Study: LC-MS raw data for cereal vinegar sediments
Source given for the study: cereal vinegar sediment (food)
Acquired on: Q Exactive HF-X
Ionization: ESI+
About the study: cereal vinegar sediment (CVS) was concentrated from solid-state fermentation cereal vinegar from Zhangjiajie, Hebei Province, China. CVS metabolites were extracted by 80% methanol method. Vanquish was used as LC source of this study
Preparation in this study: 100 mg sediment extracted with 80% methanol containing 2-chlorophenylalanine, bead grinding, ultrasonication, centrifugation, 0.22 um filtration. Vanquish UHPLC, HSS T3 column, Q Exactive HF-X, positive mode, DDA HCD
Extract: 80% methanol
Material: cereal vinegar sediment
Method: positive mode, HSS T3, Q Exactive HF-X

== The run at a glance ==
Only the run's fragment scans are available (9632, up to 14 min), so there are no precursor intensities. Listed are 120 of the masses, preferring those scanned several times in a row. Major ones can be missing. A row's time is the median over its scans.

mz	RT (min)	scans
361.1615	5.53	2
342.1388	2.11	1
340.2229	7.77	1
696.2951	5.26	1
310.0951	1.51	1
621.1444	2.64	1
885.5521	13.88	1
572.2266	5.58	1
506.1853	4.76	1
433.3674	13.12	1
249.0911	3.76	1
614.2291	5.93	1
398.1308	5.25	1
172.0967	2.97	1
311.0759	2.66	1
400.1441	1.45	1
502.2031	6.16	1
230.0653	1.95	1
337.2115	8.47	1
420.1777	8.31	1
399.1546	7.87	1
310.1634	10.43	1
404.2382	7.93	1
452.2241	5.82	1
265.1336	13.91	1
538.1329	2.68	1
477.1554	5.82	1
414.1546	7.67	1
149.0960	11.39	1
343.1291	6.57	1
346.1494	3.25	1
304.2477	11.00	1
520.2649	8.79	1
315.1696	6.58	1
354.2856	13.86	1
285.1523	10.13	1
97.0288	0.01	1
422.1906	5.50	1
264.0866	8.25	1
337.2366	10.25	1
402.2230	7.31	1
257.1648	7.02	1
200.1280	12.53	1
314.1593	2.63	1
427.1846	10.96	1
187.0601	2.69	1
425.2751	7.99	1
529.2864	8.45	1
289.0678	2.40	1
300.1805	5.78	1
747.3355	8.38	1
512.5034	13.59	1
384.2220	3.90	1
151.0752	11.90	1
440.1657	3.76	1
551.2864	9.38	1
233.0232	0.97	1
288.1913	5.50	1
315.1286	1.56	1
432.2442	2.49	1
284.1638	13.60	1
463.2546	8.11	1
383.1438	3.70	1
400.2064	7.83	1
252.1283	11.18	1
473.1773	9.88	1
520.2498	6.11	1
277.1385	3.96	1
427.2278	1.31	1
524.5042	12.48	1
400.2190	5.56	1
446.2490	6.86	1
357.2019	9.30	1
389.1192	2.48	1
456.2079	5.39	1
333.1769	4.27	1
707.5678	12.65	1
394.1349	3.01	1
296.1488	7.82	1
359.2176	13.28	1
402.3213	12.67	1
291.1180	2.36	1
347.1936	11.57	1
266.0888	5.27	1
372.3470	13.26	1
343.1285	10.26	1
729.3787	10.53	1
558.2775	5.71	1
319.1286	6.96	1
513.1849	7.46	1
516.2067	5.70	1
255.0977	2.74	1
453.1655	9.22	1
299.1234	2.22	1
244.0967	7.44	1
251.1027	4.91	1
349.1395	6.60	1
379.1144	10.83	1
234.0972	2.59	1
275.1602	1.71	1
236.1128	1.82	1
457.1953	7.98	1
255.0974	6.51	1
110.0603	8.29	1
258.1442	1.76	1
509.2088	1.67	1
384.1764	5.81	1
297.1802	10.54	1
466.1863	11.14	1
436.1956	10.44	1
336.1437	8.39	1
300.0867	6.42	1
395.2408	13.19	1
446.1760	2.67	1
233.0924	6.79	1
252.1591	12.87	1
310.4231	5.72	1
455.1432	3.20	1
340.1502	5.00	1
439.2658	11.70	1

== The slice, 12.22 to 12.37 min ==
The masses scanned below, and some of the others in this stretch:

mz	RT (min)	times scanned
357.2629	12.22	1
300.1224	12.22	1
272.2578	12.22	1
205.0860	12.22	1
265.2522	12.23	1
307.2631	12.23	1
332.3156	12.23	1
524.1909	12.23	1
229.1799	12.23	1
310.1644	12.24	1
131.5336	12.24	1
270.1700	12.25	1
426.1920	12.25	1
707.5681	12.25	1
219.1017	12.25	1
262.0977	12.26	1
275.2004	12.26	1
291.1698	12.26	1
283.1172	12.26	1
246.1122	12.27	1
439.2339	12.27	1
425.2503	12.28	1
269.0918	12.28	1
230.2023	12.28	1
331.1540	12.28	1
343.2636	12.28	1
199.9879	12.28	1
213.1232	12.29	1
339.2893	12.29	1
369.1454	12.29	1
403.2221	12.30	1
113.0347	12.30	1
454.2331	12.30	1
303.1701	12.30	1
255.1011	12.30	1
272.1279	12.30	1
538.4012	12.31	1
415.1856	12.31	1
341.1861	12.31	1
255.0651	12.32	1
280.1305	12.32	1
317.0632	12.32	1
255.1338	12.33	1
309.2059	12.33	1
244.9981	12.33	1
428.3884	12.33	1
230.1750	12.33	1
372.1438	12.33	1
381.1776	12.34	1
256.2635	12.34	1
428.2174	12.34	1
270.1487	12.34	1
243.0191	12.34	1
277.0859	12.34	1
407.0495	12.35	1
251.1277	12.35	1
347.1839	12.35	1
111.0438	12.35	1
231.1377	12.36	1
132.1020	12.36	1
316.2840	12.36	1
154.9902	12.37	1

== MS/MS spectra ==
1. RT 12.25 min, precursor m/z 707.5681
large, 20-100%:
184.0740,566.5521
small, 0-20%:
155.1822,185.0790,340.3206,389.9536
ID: The ion is C38H80N2O7P+. Estimated probability 0.92.
Fragment ions: 566.5521 = C36H72NO3+ (C2H8NO4P lost); 184.0740 = C5H15NO4P+

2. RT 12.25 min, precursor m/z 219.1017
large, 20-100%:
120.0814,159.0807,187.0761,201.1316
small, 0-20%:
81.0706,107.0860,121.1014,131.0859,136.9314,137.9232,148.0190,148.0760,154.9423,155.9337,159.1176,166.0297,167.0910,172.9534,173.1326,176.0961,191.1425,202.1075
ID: Neutral losses: CH4O to 187.0761, C2H4O2 to 159.0807. Small ions: 159.1176 C12H15+, 159.0807 C11H11O+, 148.0760 C9H10NO+, 131.0859 C10H11+, 121.1014 C9H13+, 107.0860 C8H11+, 81.0706 C6H9+. No formula scored well. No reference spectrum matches.

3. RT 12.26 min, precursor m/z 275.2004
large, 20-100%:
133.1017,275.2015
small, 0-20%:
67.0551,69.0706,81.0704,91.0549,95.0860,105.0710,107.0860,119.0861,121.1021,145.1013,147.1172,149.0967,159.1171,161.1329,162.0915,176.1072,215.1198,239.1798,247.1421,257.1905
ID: The ion is C18H27O2+. Estimated probability 1.00. Class: Fatty Acyls.
Fragment ions: 275.2015 = C18H27O2+ precursor; 257.1905 = C18H25O+ (H2O lost); 239.1798 = C18H23+ (2 H2O lost); 161.1329 = C12H17+ (C6H10O2 lost); 159.1171 = C12H15+ (C6H12O2 lost); 149.0967 = C10H13O+ (C8H14O lost); 147.1172 = C11H15+ (C7H12O2 lost); 145.1013 = C11H13+ (C7H14O2 lost); 133.1017 = C10H13+ (C8H14O2 lost); 121.1021 = C9H13+ (C9H14O2 lost); 119.0861 = C9H11+ (C9H16O2 lost); 107.0860 = C8H11+ (C10H16O2 lost); 105.0710 = C8H9+ (C10H18O2 lost); 95.0860 = C7H11+ (C11H16O2 lost); 91.0549 = C7H7+ (C11H20O2 lost); 81.0704 = C6H9+ (C12H18O2 lost); 69.0706 = C5H9+; 67.0551 = C5H7+

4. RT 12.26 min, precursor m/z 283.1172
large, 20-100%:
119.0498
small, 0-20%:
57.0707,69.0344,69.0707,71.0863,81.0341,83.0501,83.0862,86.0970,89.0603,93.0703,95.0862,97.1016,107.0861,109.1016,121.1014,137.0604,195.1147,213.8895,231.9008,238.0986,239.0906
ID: Ion C14H19O6+, likely [M+H]+ of C14H18O6; structure open. Estimated probability 0.98. Class: Benzene and substituted derivatives.
Fragment ions: 137.0604 = C8H9O2+ (C6H10O4 lost); 119.0498 = C8H7O+ (C6H12O5 lost); 109.1016 = C8H13+ (C6H6O6 lost); 97.1016 = C7H13+ (C7H6O6 lost); 95.0862 = C7H11+ (C7H8O6 lost); 93.0703 = C7H9+ (C7H10O6 lost); 89.0603 = C4H9O2+ (C10H10O4 lost); 83.0862 = C6H11+; 83.0501 = C5H7O+; 81.0341 = C5H5O+; 71.0863 = C5H11+; 69.0707 = C5H9+; 69.0344 = C4H5O+; 57.0707 = C4H9+

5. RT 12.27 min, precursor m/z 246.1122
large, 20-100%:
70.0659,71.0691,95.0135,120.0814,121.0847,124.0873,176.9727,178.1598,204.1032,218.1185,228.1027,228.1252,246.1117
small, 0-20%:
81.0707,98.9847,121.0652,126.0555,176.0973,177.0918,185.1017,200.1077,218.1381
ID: The ion is C14H16NO3+. Estimated probability 0.98.
Fragment ions: 246.1117 = C14H16NO3+ precursor; 228.1027 = C14H14NO2+ (H2O lost); 218.1185 = C13H16NO2+ (CO lost); 204.1032 = C12H14NO2+ (C2H2O lost); 200.1077 = C13H14NO+ (CH2O2 lost); 177.0918 = C11H13O2+ (C3H3NO lost); 126.0555 = C6H8NO2+ (C8H8O lost); 121.0652 = C8H9O+ (C6H7NO2 lost); 120.0814 = C8H10N+ (C6H6O3 lost); 95.0135 = C5H3O2+ (C9H13NO lost); 81.0707 = C6H9+ (C8H7NO3 lost); 70.0659 = C4H8N+ (C10H8O3 lost)

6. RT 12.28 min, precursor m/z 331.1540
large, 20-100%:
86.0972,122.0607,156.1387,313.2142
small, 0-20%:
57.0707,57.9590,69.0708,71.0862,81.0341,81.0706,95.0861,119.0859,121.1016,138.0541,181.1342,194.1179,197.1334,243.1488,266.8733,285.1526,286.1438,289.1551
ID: Small ions: 156.1387 C9H18NO+, 122.0607 C7H8NO+, 121.1016 C9H13+, 119.0859 C9H11+, 95.0861 C7H11+, 86.0972 C5H12N+, 81.0706 C6H9+, 81.0341 C5H5O+, 71.0862 C5H11+, 57.0707 C4H9+. Commonly read as 86.0972 (leucine or isoleucine immonium), though other structures fit. No formula scored well. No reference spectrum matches.

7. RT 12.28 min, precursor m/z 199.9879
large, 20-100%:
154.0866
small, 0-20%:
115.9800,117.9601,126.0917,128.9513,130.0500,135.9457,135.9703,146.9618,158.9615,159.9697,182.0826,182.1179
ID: No formula scored well. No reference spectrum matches.

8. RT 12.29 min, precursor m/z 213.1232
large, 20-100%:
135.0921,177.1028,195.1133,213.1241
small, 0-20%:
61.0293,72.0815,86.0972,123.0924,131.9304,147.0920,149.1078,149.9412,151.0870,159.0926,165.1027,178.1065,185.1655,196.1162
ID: Ion C10H17N2O3+, likely [M+H]+ of C10H16N2O3; structure open. Estimated probability 0.99. Class: Diazines.
Possible structures for C10H16N2O3 [M+H]+ (probability): Cc1cnc(C)c(CC(O)C(O)CO)n1 (in silico), p=0.08; 4-(5,6-dimethylpyrazin-2-yl)butane-1,2,3-triol, Cc1ncc(CC(O)C(O)CO)nc1C, p=0.07; Cc1cnc(CC(O)C(O)CO)c(C)n1 (in silico), p=0.04; not listed, p=0.81
Fragment ions: 213.1241 = C10H17N2O3+ precursor; 195.1133 = C10H15N2O2+ (H2O lost); 177.1028 = C10H13N2O+ (2 H2O lost); 165.1027 = C9H13N2O+ (CH4O2 lost); 151.0870 = C8H11N2O+ (C2H6O2 lost); 149.1078 = C9H13N2+ (CH2O2 + H2O lost); 135.0921 = C8H11N2+ (C2H6O3 lost); 72.0815 = C4H10N+ (C6H7NO3 lost)

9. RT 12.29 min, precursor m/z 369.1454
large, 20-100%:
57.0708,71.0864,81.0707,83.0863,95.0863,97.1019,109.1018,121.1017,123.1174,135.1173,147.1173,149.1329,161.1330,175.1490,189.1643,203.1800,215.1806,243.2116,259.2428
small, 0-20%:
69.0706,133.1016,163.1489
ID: Small ions: 163.1489 C12H19+, 161.1330 C12H17+, 149.1329 C11H17+, 147.1173 C11H15+, 135.1173 C10H15+, 133.1016 C10H13+, 123.1174 C9H15+, 121.1017 C9H13+, 109.1018 C8H13+, 97.1019 C7H13+, 95.0863 C7H11+, 83.0863 C6H11+, 81.0707 C6H9+, 71.0864 C5H11+, 69.0706 C5H9+. Candidate ion formulas, none certain: C21H25N2S2+, score 0.15; C18H26O6P+, score 0.12. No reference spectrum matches.

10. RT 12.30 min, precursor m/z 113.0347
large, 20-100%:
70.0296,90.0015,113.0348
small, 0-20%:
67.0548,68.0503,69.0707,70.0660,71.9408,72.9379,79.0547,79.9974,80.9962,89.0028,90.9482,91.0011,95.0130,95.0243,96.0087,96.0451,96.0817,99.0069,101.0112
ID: [M+H]+ of C4H4N2O2; a weak lead is Uracil, O=c1cc[nH]c(=O)[nH]1 or something close to it.

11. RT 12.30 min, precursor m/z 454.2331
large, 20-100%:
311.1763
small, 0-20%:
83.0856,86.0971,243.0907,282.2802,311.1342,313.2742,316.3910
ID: Small ions: 86.0971 C5H12N+. Candidate ion formulas, none certain: C21H38NNaO6P+, score 0.10. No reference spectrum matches.

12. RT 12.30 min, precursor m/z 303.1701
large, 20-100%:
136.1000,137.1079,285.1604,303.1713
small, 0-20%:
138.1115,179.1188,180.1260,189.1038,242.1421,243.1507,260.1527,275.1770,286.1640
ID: The ion is C17H23N2O3+. Estimated probability 0.99.
Fragment ions: 303.1713 = C17H23N2O3+ precursor; 285.1604 = C17H21N2O2+ (H2O lost); 275.1770 = C16H23N2O2+ (CO lost); 179.1188 = C10H15N2O+ (C7H8O2 lost); 137.1079 = C8H13N2+ (C9H10O3 lost); 136.1000 = C8H12N2+•

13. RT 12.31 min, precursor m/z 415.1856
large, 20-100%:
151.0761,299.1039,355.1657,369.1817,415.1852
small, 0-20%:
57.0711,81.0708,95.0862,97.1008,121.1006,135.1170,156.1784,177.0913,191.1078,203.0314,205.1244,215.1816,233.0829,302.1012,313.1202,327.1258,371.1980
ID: Neutral losses: CO2 to 371.1980, CH2O2 to 369.1817, C2H4O2 to 355.1657. Candidate ion formulas, none certain: C22H27N2O6+, score 0.86. The first would be C22H26N2O6 as [M+H]+. If C22H27N2O6+: fragments: 371.1980 C21H27N2O4+, 369.1817 C21H25N2O4+, 355.1657 C20H23N2O4+, 313.1202 C17H17N2O4+, 299.1039 C16H15N2O4+, 233.0829 C13H13O4+, 203.0314 C6H7N2O6+, 191.1078 C12H15O2+, 177.0913 C11H13O2+, 151.0761 C9H11O2+, 135.1170 C10H15+, 97.1008 C7H13+, 95.0862 C7H11+, 81.0708 C6H9+, 57.0711 C4H9+. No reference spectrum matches.

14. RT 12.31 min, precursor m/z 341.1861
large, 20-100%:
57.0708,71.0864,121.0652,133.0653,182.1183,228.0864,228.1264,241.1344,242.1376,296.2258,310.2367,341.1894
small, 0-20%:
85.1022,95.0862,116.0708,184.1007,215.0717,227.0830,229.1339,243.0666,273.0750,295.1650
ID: Ion formula probably C20H25N2O3+. Estimated probability 0.56.
Fragment ions: 341.1894 = C20H25N2O3+ precursor; 241.1344 = C15H17N2O+ (C5H8O2 lost); 229.1339 = C14H17N2O+ (C6H8O2 lost); 228.1264 = C14H16N2O+•; 227.0830 = C13H11N2O2+ (C7H14O lost); 215.0717 = C13H11O3+ (C7H14N2 lost); 184.1007 = C12H12N2+•; 182.1183 = C10H16NO2+ (C10H9NO lost); 133.0653 = C9H9O+; 121.0652 = C8H9O+; 116.0708 = C5H10NO2+; 95.0862 = C7H11+; 85.1022 = C6H13+; 71.0864 = C5H11+; 57.0708 = C4H9+

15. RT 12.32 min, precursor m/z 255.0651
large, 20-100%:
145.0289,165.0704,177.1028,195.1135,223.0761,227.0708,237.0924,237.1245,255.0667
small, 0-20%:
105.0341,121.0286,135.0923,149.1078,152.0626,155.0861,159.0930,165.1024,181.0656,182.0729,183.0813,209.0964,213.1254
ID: Ion C15H11O4+, likely [M+H]+ of C15H10O4; structure open.

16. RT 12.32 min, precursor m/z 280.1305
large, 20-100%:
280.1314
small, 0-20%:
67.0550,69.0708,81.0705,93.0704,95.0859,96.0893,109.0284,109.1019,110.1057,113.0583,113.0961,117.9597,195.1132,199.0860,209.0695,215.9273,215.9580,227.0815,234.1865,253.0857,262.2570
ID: The ion is C16H19NNaO2+. This ion alone may not settle the call.

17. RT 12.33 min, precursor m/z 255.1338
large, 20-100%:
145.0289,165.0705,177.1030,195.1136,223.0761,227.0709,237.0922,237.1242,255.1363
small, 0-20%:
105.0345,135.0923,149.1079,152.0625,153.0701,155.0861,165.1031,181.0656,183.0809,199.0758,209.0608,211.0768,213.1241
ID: Ion formula probably C12H19N2O4+. This ion alone may not settle the call. Estimated probability 0.60.
Fragment ions: 255.1363 = C12H19N2O4+ precursor; 237.1242 = C12H17N2O3+ (H2O lost); 213.1241 = C10H17N2O3+ (C2H2O lost); 195.1136 = C10H15N2O2+ (C2H4O2 lost); 177.1030 = C10H13N2O+ (C2H6O3 lost); 165.1031 = C9H13N2O+ (C3H6O3 lost); 149.1079 = C9H13N2+ (C3H6O4 lost); 145.0289 = C9H5O2+; 135.0923 = C8H11N2+ (C4H8O4 lost); 105.0345 = C7H5O+ (C5H14N2O3 lost)

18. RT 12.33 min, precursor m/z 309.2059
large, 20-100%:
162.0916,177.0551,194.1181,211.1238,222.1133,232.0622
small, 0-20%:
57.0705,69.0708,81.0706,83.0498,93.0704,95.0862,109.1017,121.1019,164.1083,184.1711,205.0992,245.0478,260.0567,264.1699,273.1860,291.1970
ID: Ion formula probably C18H29O4+. This ion alone may not settle the call.

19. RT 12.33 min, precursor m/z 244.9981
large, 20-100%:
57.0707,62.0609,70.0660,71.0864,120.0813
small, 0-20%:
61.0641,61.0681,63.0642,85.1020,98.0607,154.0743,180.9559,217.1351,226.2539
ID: No formula scored well. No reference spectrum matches.

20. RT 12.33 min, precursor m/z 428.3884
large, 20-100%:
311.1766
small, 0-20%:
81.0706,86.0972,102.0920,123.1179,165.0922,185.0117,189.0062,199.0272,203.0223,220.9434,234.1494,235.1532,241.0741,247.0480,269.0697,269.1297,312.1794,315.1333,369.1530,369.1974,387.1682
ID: Small ions: 165.0922 C10H13O2+, 102.0920 C5H12NO+, 86.0972 C5H12N+, 81.0706 C6H9+. No formula scored well. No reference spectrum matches.

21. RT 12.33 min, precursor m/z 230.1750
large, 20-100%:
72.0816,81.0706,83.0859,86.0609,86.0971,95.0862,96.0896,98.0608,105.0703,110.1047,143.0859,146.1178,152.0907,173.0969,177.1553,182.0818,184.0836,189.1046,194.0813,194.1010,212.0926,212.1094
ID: Ion C12H24NO3+, likely [M+H]+ of C12H23NO3; structure open.

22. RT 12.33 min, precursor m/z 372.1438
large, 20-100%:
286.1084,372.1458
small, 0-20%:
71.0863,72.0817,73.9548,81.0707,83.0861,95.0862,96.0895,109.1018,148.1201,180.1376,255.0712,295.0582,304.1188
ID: Small ions: 109.1018 C8H13+, 95.0862 C7H11+, 83.0861 C6H11+, 81.0707 C6H9+, 71.0863 C5H11+. No formula scored well. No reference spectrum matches.

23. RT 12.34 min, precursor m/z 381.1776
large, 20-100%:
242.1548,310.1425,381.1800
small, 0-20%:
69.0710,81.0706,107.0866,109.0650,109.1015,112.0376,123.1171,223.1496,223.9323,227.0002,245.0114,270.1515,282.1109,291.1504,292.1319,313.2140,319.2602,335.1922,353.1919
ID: Small ions: 123.1171 C9H15+, 109.1015 C8H13+, 109.0650 C7H9O+, 81.0706 C6H9+. No formula scored well. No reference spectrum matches.

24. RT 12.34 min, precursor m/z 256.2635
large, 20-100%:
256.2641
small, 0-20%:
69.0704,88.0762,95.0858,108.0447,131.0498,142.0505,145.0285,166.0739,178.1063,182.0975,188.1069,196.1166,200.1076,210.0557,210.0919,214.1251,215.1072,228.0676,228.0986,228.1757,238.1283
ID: Small ions: 88.0762 C4H10NO+, 69.0704 C5H9+. No formula scored well. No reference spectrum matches.

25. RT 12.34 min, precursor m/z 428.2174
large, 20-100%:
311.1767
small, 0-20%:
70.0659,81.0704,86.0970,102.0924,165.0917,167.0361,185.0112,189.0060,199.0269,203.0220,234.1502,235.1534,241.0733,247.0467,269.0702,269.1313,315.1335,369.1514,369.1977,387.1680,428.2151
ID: Ion formula probably C23H30N3O5+. Estimated probability 0.54.
Fragment ions: 428.2151 = C23H30N3O5+ precursor; 311.1767 = C19H23N2O2+ (C4H7NO3 lost); 86.0970 = C5H12N+

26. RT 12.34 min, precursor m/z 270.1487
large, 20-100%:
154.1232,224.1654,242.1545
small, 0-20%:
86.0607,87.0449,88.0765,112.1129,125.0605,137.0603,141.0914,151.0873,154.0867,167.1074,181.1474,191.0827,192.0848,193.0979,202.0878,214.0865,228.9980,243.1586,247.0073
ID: Neutral losses: CO to 242.1545. Small ions: 154.1232 C9H16NO+, 141.0914 C8H13O2+, 137.0603 C8H9O2+, 86.0607 C4H8NO+. No formula scored well. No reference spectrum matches.

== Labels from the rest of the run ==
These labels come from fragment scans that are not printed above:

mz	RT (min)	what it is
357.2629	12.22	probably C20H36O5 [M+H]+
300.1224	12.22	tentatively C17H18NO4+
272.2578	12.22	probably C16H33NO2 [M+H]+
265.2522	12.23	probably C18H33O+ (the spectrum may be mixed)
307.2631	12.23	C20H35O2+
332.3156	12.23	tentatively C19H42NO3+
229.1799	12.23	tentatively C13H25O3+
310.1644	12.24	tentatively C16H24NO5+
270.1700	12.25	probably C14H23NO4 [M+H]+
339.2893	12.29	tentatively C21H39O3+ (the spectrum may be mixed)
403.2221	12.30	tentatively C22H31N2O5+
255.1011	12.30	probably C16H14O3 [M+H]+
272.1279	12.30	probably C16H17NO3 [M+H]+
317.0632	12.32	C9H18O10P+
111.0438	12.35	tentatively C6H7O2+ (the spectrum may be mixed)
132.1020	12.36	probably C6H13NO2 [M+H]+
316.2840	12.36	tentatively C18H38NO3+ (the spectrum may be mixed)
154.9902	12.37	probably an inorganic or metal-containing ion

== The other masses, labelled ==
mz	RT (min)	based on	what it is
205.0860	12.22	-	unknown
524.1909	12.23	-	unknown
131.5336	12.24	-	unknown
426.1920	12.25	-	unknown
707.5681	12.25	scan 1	C38H80N2O7P+
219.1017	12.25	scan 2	unknown
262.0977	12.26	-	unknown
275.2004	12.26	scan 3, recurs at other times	C18H27O2+ (perhaps background, or a peak's tail)
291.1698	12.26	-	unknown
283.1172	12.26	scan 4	probably C14H18O6 [M+H]+
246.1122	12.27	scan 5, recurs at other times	C14H16NO3+ (perhaps background, or a peak's tail)
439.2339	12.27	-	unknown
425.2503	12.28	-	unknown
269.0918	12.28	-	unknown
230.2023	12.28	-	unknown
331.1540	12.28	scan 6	unknown
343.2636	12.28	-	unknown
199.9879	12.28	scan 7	unknown
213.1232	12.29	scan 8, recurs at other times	probably C10H16N2O3 [M+H]+ (perhaps background, or a peak's tail)
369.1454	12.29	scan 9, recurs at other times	unknown (perhaps background, or a peak's tail)
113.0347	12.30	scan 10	tentatively Uracil or an isomer, C4H4N2O2 [M+H]+
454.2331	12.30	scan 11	unknown
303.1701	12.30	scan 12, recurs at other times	C17H23N2O3+ (perhaps background, or a peak's tail)
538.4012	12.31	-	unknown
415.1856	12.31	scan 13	unknown
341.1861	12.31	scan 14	tentatively C20H25N2O3+
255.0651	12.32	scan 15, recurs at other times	probably C15H10O4 [M+H]+ (perhaps background, or a peak's tail)
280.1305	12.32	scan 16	probably C16H19NNaO2+
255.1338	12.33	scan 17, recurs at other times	tentatively C12H19N2O4+ (perhaps background, or a peak's tail)
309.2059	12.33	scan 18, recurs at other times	tentatively C18H29O4+ (perhaps background, or a peak's tail)
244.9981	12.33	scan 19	unknown
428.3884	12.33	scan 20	unknown
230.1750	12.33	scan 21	probably C12H23NO3 [M+H]+
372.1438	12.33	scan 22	unknown
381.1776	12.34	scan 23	unknown
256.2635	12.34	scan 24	unknown
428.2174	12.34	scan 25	tentatively C23H30N3O5+
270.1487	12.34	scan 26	unknown
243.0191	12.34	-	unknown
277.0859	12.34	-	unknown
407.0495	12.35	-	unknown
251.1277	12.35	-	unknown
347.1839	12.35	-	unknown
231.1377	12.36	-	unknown